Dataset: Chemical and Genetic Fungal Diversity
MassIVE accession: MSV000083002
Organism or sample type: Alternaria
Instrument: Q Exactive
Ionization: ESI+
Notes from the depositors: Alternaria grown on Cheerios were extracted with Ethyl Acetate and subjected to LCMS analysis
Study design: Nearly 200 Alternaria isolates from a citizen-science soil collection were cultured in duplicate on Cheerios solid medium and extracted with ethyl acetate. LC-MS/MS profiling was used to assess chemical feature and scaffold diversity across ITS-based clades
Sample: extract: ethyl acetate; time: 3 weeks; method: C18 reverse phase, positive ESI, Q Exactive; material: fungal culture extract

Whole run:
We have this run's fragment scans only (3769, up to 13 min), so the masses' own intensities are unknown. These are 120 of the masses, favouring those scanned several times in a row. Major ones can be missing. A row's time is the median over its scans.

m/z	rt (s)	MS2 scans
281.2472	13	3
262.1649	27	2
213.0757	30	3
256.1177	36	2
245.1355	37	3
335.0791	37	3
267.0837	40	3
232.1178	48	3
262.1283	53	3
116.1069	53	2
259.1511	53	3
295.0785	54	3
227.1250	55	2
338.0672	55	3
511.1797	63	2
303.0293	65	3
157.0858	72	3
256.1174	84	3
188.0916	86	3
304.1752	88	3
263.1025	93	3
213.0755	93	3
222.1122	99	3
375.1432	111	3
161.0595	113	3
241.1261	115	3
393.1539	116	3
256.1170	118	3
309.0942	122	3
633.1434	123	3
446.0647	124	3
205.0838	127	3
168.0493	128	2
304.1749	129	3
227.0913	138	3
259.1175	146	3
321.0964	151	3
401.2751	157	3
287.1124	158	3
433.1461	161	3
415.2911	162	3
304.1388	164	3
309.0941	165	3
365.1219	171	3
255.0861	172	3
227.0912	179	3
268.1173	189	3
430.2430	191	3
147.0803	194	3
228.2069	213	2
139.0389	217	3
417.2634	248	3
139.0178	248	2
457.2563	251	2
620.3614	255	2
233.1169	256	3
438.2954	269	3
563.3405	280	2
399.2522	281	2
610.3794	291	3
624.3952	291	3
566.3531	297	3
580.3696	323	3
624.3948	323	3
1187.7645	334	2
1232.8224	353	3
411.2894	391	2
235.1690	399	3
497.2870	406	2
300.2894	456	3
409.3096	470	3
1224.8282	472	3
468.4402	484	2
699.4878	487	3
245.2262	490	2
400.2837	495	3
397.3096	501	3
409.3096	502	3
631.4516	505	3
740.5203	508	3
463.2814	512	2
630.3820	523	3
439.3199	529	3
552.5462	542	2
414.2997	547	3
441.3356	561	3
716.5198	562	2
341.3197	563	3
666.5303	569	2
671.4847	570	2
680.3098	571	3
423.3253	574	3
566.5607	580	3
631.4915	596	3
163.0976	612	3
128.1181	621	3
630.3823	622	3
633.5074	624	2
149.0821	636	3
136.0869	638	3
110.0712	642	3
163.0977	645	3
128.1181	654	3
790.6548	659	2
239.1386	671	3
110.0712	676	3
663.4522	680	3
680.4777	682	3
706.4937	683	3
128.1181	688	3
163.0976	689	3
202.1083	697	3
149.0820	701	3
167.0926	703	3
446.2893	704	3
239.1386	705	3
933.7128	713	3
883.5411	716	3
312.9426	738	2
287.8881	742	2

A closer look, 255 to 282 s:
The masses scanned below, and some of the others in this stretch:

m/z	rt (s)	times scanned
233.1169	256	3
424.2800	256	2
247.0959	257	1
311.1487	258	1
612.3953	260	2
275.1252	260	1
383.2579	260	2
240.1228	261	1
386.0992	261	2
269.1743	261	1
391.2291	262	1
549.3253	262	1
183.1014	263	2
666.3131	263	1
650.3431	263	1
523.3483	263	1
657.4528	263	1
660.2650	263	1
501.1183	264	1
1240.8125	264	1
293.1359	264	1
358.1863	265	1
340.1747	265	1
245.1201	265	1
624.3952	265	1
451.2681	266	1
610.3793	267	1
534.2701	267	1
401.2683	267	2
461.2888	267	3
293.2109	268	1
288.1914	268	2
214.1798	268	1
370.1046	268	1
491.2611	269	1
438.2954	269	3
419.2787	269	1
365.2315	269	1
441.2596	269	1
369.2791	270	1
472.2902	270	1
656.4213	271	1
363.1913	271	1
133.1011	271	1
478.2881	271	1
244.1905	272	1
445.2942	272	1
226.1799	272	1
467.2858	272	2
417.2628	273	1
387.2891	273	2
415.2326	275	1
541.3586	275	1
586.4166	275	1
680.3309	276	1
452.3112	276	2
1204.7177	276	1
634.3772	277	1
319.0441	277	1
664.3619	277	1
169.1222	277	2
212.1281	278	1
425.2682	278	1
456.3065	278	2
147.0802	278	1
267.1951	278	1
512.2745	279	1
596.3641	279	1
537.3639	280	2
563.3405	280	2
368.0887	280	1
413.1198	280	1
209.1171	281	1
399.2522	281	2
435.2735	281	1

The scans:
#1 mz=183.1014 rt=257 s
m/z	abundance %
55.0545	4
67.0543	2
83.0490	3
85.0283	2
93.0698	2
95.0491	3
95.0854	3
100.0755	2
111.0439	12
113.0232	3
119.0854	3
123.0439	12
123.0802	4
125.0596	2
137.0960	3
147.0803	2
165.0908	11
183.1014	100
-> Composition C10H15O3+; not identified further.
Fragment ions:
  55.0545 C4H7+
  67.0543 C5H7+
  83.0490 C5H7O+
  85.0283 C4H5O2+
  93.0698 C7H9+
  95.0491 C6H7O+
  95.0854 C7H11+
  111.0439 C6H7O2+
  113.0232 C5H5O3+
  119.0854 C9H11+
  123.0439 C7H7O2+
  123.0802 C8H11O+
  125.0596 C7H9O2+
  137.0960 C9H13O+
  147.0803 C10H11O+
  165.0908 C10H13O2+
  183.1014 C10H15O3+ precursor

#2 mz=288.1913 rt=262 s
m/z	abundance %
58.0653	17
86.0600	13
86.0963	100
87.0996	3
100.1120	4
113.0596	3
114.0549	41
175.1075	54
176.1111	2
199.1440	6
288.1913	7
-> Ion formula probably C13H26N3O4+. Likely class: Carboxylic acids and derivatives.
Fragment ions:
  58.0653 C3H8N+
  86.0600 C4H8NO+
  86.0963 C5H12N+
  114.0549 C5H8NO2+
  175.1075 C7H15N2O3+
  199.1440 C10H19N2O2+
  288.1913 C13H26N3O4+ precursor

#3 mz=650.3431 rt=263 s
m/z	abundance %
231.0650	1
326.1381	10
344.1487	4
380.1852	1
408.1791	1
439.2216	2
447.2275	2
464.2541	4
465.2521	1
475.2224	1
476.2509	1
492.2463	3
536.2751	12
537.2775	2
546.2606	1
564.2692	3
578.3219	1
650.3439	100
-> Tentative formulas, best first: C36H48N3O8+, score 0.47. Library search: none.

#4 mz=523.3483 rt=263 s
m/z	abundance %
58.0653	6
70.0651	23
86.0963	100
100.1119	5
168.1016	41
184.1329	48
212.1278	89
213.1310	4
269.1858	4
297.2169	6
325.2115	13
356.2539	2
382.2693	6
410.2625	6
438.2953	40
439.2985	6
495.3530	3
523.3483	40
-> Ion C27H47N4O6+, likely [M+H]+ of C27H46N4O6; structure open. Likely class: Peptidomimetics.
Fragment ions:
  58.0653 C3H8N+
  70.0651 C4H8N+
  86.0963 C5H12N+
  100.1119 C6H14N+
  168.1016 C9H14NO2+
  184.1329 C10H18NO2+
  212.1278 C11H18NO3+
  297.2169 C16H29N2O3+
  325.2115 C17H29N2O4+
  382.2693 C20H36N3O4+
  438.2953 C23H40N3O5+
  523.3483 C27H47N4O6+ precursor

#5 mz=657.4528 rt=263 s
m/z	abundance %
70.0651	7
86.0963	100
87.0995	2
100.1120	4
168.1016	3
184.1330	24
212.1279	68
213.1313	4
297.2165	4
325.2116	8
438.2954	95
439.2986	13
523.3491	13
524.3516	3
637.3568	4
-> Ion formula probably C32H61N6O8+.
Fragment ions:
  70.0651 C4H8N+
  86.0963 C5H12N+
  184.1330 C10H18NO2+
  212.1279 C11H18NO3+
  297.2165 C16H29N2O3+
  325.2116 C17H29N2O4+
  438.2954 C23H40N3O5+
  523.3491 C27H47N4O6+

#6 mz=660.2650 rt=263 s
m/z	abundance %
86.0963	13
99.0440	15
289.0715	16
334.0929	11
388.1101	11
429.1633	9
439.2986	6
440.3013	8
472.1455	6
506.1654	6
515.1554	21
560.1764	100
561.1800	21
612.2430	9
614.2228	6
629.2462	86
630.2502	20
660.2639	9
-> Small ions: 99.0440 C5H7O2+, 86.0963 C5H12N+. No confident formula. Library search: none.

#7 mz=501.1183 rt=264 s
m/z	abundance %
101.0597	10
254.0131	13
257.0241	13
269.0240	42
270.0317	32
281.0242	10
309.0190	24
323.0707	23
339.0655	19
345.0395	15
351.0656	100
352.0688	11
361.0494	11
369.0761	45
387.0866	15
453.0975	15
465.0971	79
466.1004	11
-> Precursor loses 2 H2O to 465.0971, C5H8O4 to 369.0761, C6H10O5 to 339.0655. Small ions: 101.0597 C5H9O2+. No confident formula. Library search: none.

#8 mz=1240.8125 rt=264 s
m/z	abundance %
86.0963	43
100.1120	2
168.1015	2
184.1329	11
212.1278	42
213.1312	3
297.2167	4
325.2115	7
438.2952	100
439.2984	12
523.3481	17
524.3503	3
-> Ion C60H110N11O16+, likely [2M+NH4]+ of C30H53N5O8; structure open. Another ion of the same compound would help confirm this.
Fragment ions:
  86.0963 C5H12N+
  184.1329 C10H18NO2+
  212.1278 C11H18NO3+
  325.2115 C17H29N2O4+
  438.2952 C23H40N3O5+

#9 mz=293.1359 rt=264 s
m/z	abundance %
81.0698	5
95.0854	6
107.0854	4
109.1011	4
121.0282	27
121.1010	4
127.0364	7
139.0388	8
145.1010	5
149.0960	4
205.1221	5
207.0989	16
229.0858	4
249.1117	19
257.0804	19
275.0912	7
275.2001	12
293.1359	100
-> Small ions: 149.0960 C10H13O+, 139.0388 C7H7O3+, 109.1011 C8H13+, 107.0854 C8H11+, 95.0854 C7H11+, 81.0698 C6H9+. No confident formula. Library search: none.

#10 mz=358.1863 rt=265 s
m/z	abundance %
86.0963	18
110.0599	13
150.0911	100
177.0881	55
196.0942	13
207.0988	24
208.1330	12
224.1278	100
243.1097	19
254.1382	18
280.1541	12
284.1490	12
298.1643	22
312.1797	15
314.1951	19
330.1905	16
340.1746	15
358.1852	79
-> Ion formula probably C17H28NO7+.
Fragment ions:
  86.0963 C5H12N+
  110.0599 C6H8NO+
  150.0911 C9H12NO+
  208.1330 C12H18NO2+
  224.1278 C12H18NO3+
  243.1097 C11H17NO5+•
  254.1382 C13H20NO4+
  280.1541 C15H22NO4+
  284.1490 C14H22NO5+
  298.1643 C15H24NO5+
  312.1797 C16H26NO5+
  314.1951 C16H28NO5+
  330.1905 C16H28NO6+
  340.1746 C17H26NO6+
  358.1852 C17H28NO7+ precursor

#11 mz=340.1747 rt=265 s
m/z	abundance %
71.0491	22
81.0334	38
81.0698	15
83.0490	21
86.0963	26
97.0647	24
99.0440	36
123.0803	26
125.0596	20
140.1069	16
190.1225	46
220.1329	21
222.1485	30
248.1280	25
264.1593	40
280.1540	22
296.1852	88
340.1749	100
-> Composition C17H26NO6+; not identified further.
Fragment ions:
  71.0491 C4H7O+
  81.0334 C5H5O+
  81.0698 C6H9+
  83.0490 C5H7O+
  86.0963 C5H12N+
  97.0647 C6H9O+
  99.0440 C5H7O2+
  123.0803 C8H11O+
  125.0596 C7H9O2+
  140.1069 C8H14NO+
  190.1225 C12H16NO+
  220.1329 C13H18NO2+
  222.1485 C13H20NO2+
  248.1280 C14H18NO3+
  264.1593 C15H22NO3+
  280.1540 C15H22NO4+
  296.1852 C16H26NO4+
  340.1749 C17H26NO6+ precursor

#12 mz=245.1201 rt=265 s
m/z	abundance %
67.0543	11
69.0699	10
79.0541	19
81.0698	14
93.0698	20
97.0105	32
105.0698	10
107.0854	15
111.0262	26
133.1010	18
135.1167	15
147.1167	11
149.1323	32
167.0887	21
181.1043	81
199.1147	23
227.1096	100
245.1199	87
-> Formula only (level 4): ion C12H21O3S+; adduct uncertain.
Fragment ions:
  67.0543 C5H7+
  69.0699 C5H9+
  79.0541 C6H7+
  81.0698 C6H9+
  93.0698 C7H9+
  97.0105 C5H5S+
  105.0698 C8H9+
  107.0854 C8H11+
  111.0262 C6H7S+
  133.1010 C10H13+
  135.1167 C10H15+
  147.1167 C11H15+
  149.1323 C11H17+
  167.0887 C10H15S+
  181.1043 C11H17S+
  199.1147 C11H19OS+
  227.1096 C12H19O2S+
  245.1199 C12H21O3S+ precursor

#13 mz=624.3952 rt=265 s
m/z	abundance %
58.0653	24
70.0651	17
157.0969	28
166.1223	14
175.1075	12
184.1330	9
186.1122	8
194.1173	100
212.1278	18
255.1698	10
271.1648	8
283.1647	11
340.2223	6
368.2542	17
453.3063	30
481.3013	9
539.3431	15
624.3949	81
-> Ion C31H54N5O8+, likely [M+H]+ of C31H53N5O8; structure open. Likely class: Peptidomimetics.
Fragment ions:
  58.0653 C3H8N+
  70.0651 C4H8N+
  157.0969 C7H13N2O2+
  166.1223 C10H16NO+
  175.1075 C7H15N2O3+
  184.1330 C10H18NO2+
  186.1122 C9H16NO3+
  194.1173 C11H16NO2+
  212.1278 C11H18NO3+
  255.1698 C13H23N2O3+
  271.1648 C13H23N2O4+
  283.1647 C14H23N2O4+
  340.2223 C17H30N3O4+
  368.2542 C19H34N3O4+
  453.3063 C23H41N4O5+
  481.3013 C24H41N4O6+
  539.3431 C27H47N4O7+
  624.3949 C31H54N5O8+ precursor

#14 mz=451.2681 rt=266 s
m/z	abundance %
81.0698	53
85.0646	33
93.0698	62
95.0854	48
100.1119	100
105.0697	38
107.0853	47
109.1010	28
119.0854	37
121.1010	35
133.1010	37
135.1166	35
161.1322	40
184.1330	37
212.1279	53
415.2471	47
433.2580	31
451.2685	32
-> Precursor loses H2O to 433.2580, 2 H2O to 415.2471. Small ions: 161.1322 C12H17+, 135.1166 C10H15+, 133.1010 C10H13+, 119.0854 C9H11+, 109.1010 C8H13+, 107.0853 C8H11+, 105.0697 C8H9+, 100.1119 C6H14N+, 95.0854 C7H11+, 93.0698 C7H9+, 85.0646 C5H9O+, 81.0698 C6H9+. No confident formula. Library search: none.

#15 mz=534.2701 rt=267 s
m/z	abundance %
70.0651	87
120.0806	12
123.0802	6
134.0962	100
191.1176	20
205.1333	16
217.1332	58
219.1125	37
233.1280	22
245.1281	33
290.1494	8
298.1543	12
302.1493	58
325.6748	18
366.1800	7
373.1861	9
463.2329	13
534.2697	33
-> Ion C29H36N5O5+, likely [M+H]+ of C29H35N5O5; structure open. Likely class: Carboxylic acids and derivatives.
Fragment ions:
  70.0651 C4H8N+
  120.0806 C8H10N+
  123.0802 C8H11O+
  134.0962 C9H12N+
  191.1176 C11H15N2O+
  205.1333 C12H17N2O+
  217.1332 C13H17N2O+
  219.1125 C12H15N2O2+
  233.1280 C13H17N2O2+
  245.1281 C14H17N2O2+
  290.1494 C15H20N3O3+
  298.1543 C17H20N3O2+
  302.1493 C16H20N3O3+
  366.1800 C21H24N3O3+
  373.1861 C19H25N4O4+
  463.2329 C26H31N4O4+
  534.2697 C29H36N5O5+ precursor
Possible structures for C29H35N5O5 [M+H]+ (probability):
  CC1NC(=O)C(Cc2ccccc2)N(C)C(=O)CNC(=O)C(Cc2ccccc2)NC(=O)C2CCCN2C1=O (in silico) 20%
  something else 80%

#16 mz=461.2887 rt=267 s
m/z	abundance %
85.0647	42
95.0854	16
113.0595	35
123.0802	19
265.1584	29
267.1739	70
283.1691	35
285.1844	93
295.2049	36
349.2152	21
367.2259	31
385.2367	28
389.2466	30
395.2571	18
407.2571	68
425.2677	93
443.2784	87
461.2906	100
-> Composition C27H41O6+; not identified further.
Fragment ions:
  85.0647 C5H9O+
  95.0854 C7H11+
  113.0595 C6H9O2+
  123.0802 C8H11O+
  267.1739 C19H23O+
  283.1691 C19H23O2+
  285.1844 C19H25O2+
  295.2049 C21H27O+
  349.2152 C24H29O2+
  367.2259 C24H31O3+
  385.2367 C24H33O4+
  389.2466 C27H33O2+
  395.2571 C26H35O3+
  407.2571 C27H35O3+
  425.2677 C27H37O4+
  443.2784 C27H39O5+
  461.2906 C27H41O6+ precursor

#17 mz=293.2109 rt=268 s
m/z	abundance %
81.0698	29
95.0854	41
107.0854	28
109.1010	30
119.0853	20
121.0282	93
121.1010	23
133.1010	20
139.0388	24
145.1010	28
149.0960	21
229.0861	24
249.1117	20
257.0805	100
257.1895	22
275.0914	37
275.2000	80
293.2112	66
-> Composition C18H29O3+; not identified further.
Fragment ions:
  81.0698 C6H9+
  95.0854 C7H11+
  107.0854 C8H11+
  109.1010 C8H13+
  119.0853 C9H11+
  121.0282 C7H5O2+
  133.1010 C10H13+
  139.0388 C7H7O3+
  145.1010 C11H13+
  149.0960 C10H13O+
  257.1895 C18H25O+
  275.2000 C18H27O2+
  293.2112 C18H29O3+ precursor

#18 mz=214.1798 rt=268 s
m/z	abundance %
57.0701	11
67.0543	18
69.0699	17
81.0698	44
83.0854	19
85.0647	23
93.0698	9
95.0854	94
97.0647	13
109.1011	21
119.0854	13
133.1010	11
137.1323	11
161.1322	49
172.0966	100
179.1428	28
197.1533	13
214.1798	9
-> Composition C12H24NO2+; not identified further.
Fragment ions:
  57.0701 C4H9+
  67.0543 C5H7+
  69.0699 C5H9+
  81.0698 C6H9+
  83.0854 C6H11+
  85.0647 C5H9O+
  93.0698 C7H9+
  95.0854 C7H11+
  97.0647 C6H9O+
  109.1011 C8H13+
  119.0854 C9H11+
  133.1010 C10H13+
  137.1323 C10H17+
  161.1322 C12H17+
  179.1428 C12H19O+
  197.1533 C12H21O2+
  214.1798 C12H24NO2+ precursor

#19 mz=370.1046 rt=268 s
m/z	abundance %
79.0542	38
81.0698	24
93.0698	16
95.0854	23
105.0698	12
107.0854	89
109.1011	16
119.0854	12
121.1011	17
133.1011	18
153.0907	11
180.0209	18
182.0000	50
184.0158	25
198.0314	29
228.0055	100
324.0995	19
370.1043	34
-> Precursor loses CH2O2 to 324.0995. Small ions: 133.1011 C10H13+, 119.0854 C9H11+, 109.1011 C8H13+, 107.0854 C8H11+, 105.0698 C8H9+, 95.0854 C7H11+, 93.0698 C7H9+, 81.0698 C6H9+, 79.0542 C6H7+. Tentative formulas, best first: C17H21ClNO6+, score 0.42. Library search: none.

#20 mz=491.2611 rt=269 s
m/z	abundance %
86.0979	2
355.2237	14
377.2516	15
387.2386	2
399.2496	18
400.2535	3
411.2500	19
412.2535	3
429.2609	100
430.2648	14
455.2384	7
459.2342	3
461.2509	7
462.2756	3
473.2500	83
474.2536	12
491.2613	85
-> Ion C25H40NaO8+, likely [M+Na]+ of C25H40O8; structure open.
Fragment ions:
  355.2237 C21H32NaO3+
  399.2496 C23H36NaO4+
  411.2500 C24H36NaO4+
  429.2609 C24H38NaO5+
  461.2509 C24H38NaO7+
  473.2500 C25H38NaO7+
  491.2613 C25H40NaO8+ precursor

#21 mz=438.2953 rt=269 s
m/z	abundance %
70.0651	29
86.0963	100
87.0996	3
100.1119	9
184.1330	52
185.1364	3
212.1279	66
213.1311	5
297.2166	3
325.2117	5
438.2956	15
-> Ion C23H40N3O5+, likely [M+H]+ of C23H39N3O5; structure open. Likely class: Peptidomimetics.
Fragment ions:
  70.0651 C4H8N+
  86.0963 C5H12N+
  100.1119 C6H14N+
  184.1330 C10H18NO2+
  212.1279 C11H18NO3+
  325.2117 C17H29N2O4+
  438.2956 C23H40N3O5+ precursor

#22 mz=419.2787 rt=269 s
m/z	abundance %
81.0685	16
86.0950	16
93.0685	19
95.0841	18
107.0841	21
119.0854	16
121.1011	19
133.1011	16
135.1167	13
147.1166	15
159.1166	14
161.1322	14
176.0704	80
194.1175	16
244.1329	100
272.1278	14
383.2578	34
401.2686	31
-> Precursor loses H2O to 401.2686, 2 H2O to 383.2578. Small ions: 161.1322 C12H17+, 159.1166 C12H15+, 147.1166 C11H15+, 135.1167 C10H15+, 133.1011 C10H13+, 119.0854 C9H11+. No confident formula. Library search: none.

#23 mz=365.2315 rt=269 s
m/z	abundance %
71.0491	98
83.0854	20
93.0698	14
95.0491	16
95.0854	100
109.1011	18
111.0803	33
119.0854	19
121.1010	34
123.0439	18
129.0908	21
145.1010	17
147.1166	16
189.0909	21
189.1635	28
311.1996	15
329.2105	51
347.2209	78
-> Ion formula probably C21H33O5+. A better scan would help confirm this.
Fragment ions:
  71.0491 C4H7O+
  83.0854 C6H11+
  93.0698 C7H9+
  95.0491 C6H7O+
  95.0854 C7H11+
  109.1011 C8H13+
  111.0803 C7H11O+
  119.0854 C9H11+
  123.0439 C7H7O2+
  129.0908 C7H13O2+
  145.1010 C11H13+
  147.1166 C11H15+
  189.0909 C12H13O2+
  189.1635 C14H21+
  311.1996 C21H27O2+
  329.2105 C21H29O3+
  347.2209 C21H31O4+

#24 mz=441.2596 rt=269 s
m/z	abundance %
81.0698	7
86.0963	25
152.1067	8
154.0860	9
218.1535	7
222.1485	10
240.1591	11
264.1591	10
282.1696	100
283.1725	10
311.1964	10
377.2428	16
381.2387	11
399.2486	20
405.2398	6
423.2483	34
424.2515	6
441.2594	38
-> Precursor loses H2O to 423.2483, C2H2O to 399.2486, C2H4O2 to 381.2387, CH2O2 + H2O to 377.2428. Tentative formulas, best first: C22H37N2O7+, score 0.72. The first would be C22H36N2O7 as [M+H]+. Assuming C22H37N2O7+: peaks explained: 423.2483 C22H35N2O6+, 399.2486 C20H35N2O6+, 381.2387 C20H33N2O5+, 377.2428 C21H33N2O4+, 311.1964 C16H27N2O4+, 282.1696 C15H24NO4+, 264.1591 C15H22NO3+, 240.1591 C13H22NO3+, 222.1485 C13H20NO2+, 218.1535 C14H20NO+, 154.0860 C8H12NO2+, 152.1067 C9H14NO+, 86.0963 C5H12N+, 81.0698 C6H9+. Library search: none.

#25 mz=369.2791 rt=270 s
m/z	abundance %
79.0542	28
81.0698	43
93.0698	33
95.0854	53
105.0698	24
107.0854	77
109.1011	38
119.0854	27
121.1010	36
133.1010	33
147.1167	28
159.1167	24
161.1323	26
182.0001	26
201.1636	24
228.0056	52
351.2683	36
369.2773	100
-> Composition C25H37O2+; not identified further.
Fragment ions:
  79.0542 C6H7+
  81.0698 C6H9+
  93.0698 C7H9+
  95.0854 C7H11+
  105.0698 C8H9+
  107.0854 C8H11+
  109.1011 C8H13+
  119.0854 C9H11+
  133.1010 C10H13+
  147.1167 C11H15+
  159.1167 C12H15+
  161.1323 C12H17+
  201.1636 C15H21+
  351.2683 C25H35O+
  369.2773 C25H37O2+ precursor
Possible structures (probability):
  Variecolin, C=C(C)C1CCC2(C)CCC3(C)CC4C(C)CC(=O)C4C(C=O)=CCC3C12 as [M+H]+ 6%
  CC1=CCC2(C)C(=O)C3OCC(C)C3C2CC=C(C)C(O)CCC(C)=CCC1 as [M+H-H2O]+ 6%
  something else 88%

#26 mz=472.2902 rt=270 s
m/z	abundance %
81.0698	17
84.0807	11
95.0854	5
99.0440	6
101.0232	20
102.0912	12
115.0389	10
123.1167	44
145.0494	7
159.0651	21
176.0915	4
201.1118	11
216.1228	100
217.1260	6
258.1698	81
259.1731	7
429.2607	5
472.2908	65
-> Ion formula probably C24H42NO8+. A better scan would help confirm this.
Fragment ions:
  81.0698 C6H9+
  84.0807 C5H10N+
  95.0854 C7H11+
  99.0440 C5H7O2+
  101.0232 C4H5O3+
  102.0912 C5H12NO+
  115.0389 C5H7O3+
  123.1167 C9H15+
  145.0494 C6H9O4+
  159.0651 C7H11O4+
  176.0915 C7H14NO4+
  201.1118 C10H17O4+
  216.1228 C10H18NO4+
  258.1698 C13H24NO4+
  472.2908 C24H42NO8+ precursor

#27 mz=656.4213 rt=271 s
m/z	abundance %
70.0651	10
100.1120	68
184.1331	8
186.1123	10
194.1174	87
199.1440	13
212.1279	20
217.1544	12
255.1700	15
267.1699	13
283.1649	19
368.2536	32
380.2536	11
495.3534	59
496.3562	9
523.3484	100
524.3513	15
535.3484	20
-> Small ions: 100.1120 C6H14N+, 70.0651 C4H8N+. No confident formula. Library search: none.

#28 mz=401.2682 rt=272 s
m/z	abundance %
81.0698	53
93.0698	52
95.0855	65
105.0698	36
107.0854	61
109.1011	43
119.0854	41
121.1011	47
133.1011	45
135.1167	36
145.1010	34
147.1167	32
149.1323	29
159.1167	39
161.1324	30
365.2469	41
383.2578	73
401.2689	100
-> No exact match. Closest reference: Bufalin, CC12CCC(O)CC1CCC1C2CCC2(C)C(c3ccc(=O)oc3)CCC12O ([M+H]+ 387.2530), shifted by +14.0157 (+CH2). So [M+H]+ of C25H36O4. Most simply one more CH2 (methylated form or homolog), position undetermined. Treat the relationship as a lead only.
Fragment ions:
  81.0698 C6H9+
  93.0698 C7H9+
  95.0855 C7H11+
  105.0698 C8H9+
  107.0854 C8H11+
  109.1011 C8H13+
  119.0854 C9H11+
  133.1011 C10H13+
  135.1167 C10H15+
  145.1010 C11H13+
  147.1167 C11H15+
  149.1323 C11H17+
  159.1167 C12H15+
  161.1324 C12H17+
  365.2469 C25H33O2+
  383.2578 C25H35O3+
  401.2689 C25H37O4+ precursor

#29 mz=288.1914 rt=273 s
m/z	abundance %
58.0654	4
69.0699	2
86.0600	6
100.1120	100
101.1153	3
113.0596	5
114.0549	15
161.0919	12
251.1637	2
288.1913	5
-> Ion C13H26N3O4+, likely [M+H]+ of C13H25N3O4; structure open.
Fragment ions:
  58.0654 C3H8N+
  86.0600 C4H8NO+
  100.1120 C6H14N+
  113.0596 C6H9O2+
  114.0549 C5H8NO2+
  161.0919 C6H13N2O3+
  288.1913 C13H26N3O4+ precursor

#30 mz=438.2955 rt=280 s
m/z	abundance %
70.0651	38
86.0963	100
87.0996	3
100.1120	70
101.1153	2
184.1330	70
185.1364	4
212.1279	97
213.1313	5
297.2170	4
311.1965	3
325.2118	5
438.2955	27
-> Ion C23H40N3O5+, likely [M+H]+ of C23H39N3O5; structure open. Likely class: Peptidomimetics.
Fragment ions:
  70.0651 C4H8N+
  86.0963 C5H12N+
  100.1120 C6H14N+
  184.1330 C10H18NO2+
  212.1279 C11H18NO3+
  297.2170 C16H29N2O3+
  325.2118 C17H29N2O4+
  438.2955 C23H40N3O5+ precursor

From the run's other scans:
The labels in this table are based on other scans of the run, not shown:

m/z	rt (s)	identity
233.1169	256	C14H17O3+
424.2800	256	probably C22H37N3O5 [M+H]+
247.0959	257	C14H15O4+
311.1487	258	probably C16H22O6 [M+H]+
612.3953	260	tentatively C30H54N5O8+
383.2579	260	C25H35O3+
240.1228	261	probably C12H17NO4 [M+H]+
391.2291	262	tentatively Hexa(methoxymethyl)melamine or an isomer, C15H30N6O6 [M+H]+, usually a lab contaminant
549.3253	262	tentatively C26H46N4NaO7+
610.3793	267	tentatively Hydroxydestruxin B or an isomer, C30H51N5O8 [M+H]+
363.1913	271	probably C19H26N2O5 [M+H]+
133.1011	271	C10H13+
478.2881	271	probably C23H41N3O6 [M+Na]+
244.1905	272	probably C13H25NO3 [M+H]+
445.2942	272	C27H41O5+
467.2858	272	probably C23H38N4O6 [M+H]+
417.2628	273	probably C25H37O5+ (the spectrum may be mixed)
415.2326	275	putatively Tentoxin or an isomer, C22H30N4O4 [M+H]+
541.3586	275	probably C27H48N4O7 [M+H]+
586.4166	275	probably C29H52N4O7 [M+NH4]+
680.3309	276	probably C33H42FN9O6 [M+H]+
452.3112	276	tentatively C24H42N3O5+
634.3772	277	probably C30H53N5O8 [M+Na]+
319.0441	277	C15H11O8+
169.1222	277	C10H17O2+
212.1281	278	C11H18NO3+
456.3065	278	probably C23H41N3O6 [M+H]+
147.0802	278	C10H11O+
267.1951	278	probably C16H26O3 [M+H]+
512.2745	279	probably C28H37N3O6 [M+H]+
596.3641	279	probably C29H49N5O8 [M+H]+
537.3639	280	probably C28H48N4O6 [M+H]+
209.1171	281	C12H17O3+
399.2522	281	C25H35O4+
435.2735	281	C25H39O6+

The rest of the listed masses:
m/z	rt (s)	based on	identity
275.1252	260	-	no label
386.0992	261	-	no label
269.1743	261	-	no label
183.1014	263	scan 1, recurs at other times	C10H15O3+ (perhaps background, or a peak's tail)
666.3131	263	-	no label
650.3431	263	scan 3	no label
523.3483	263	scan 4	probably C27H46N4O6 [M+H]+
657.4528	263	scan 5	tentatively C32H61N6O8+
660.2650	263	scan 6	no label
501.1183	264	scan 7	no label
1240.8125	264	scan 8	probably C30H53N5O8 [2M+NH4]+
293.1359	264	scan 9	no label
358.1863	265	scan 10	tentatively C17H28NO7+
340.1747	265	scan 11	C17H26NO6+
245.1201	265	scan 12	C12H21O3S+
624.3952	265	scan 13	probably C31H53N5O8 [M+H]+
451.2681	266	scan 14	no label
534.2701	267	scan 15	probably C29H35N5O5 [M+H]+
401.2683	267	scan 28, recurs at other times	probably C25H36O4 [M+H]+ (perhaps background, or a peak's tail)
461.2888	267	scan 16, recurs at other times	C27H41O6+ (perhaps background, or a peak's tail)
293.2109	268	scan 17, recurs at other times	C18H29O3+ (perhaps background, or a peak's tail)
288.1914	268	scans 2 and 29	probably C13H25N3O4 [M+H]+
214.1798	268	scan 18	C12H24NO2+
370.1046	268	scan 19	no label
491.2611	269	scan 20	probably C25H40O8 [M+Na]+
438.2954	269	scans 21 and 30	probably C23H39N3O5 [M+H]+
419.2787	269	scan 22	no label
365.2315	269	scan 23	tentatively C21H33O5+
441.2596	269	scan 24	no label
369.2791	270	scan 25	C25H37O2+
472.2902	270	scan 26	tentatively C24H42NO8+
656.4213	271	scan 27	no label
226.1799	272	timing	probably [M+H-H2O]+ of the molecule that gives 244.1905 (C13H25NO3)
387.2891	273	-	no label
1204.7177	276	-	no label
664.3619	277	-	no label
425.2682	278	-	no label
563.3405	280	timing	probably [M+Na]+ of the molecule that gives 541.3586 (C27H48N4O7)
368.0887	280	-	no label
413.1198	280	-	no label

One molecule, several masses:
- At 272 s, 2 masses probably come from one molecule, C13H25NO3: 244.1905 [M+H]+ and 226.1799 [M+H-H2O]+.
- At 275 s, 2 masses probably come from one molecule, C27H48N4O7: 541.3586 [M+H]+ and 563.3405 [M+Na]+.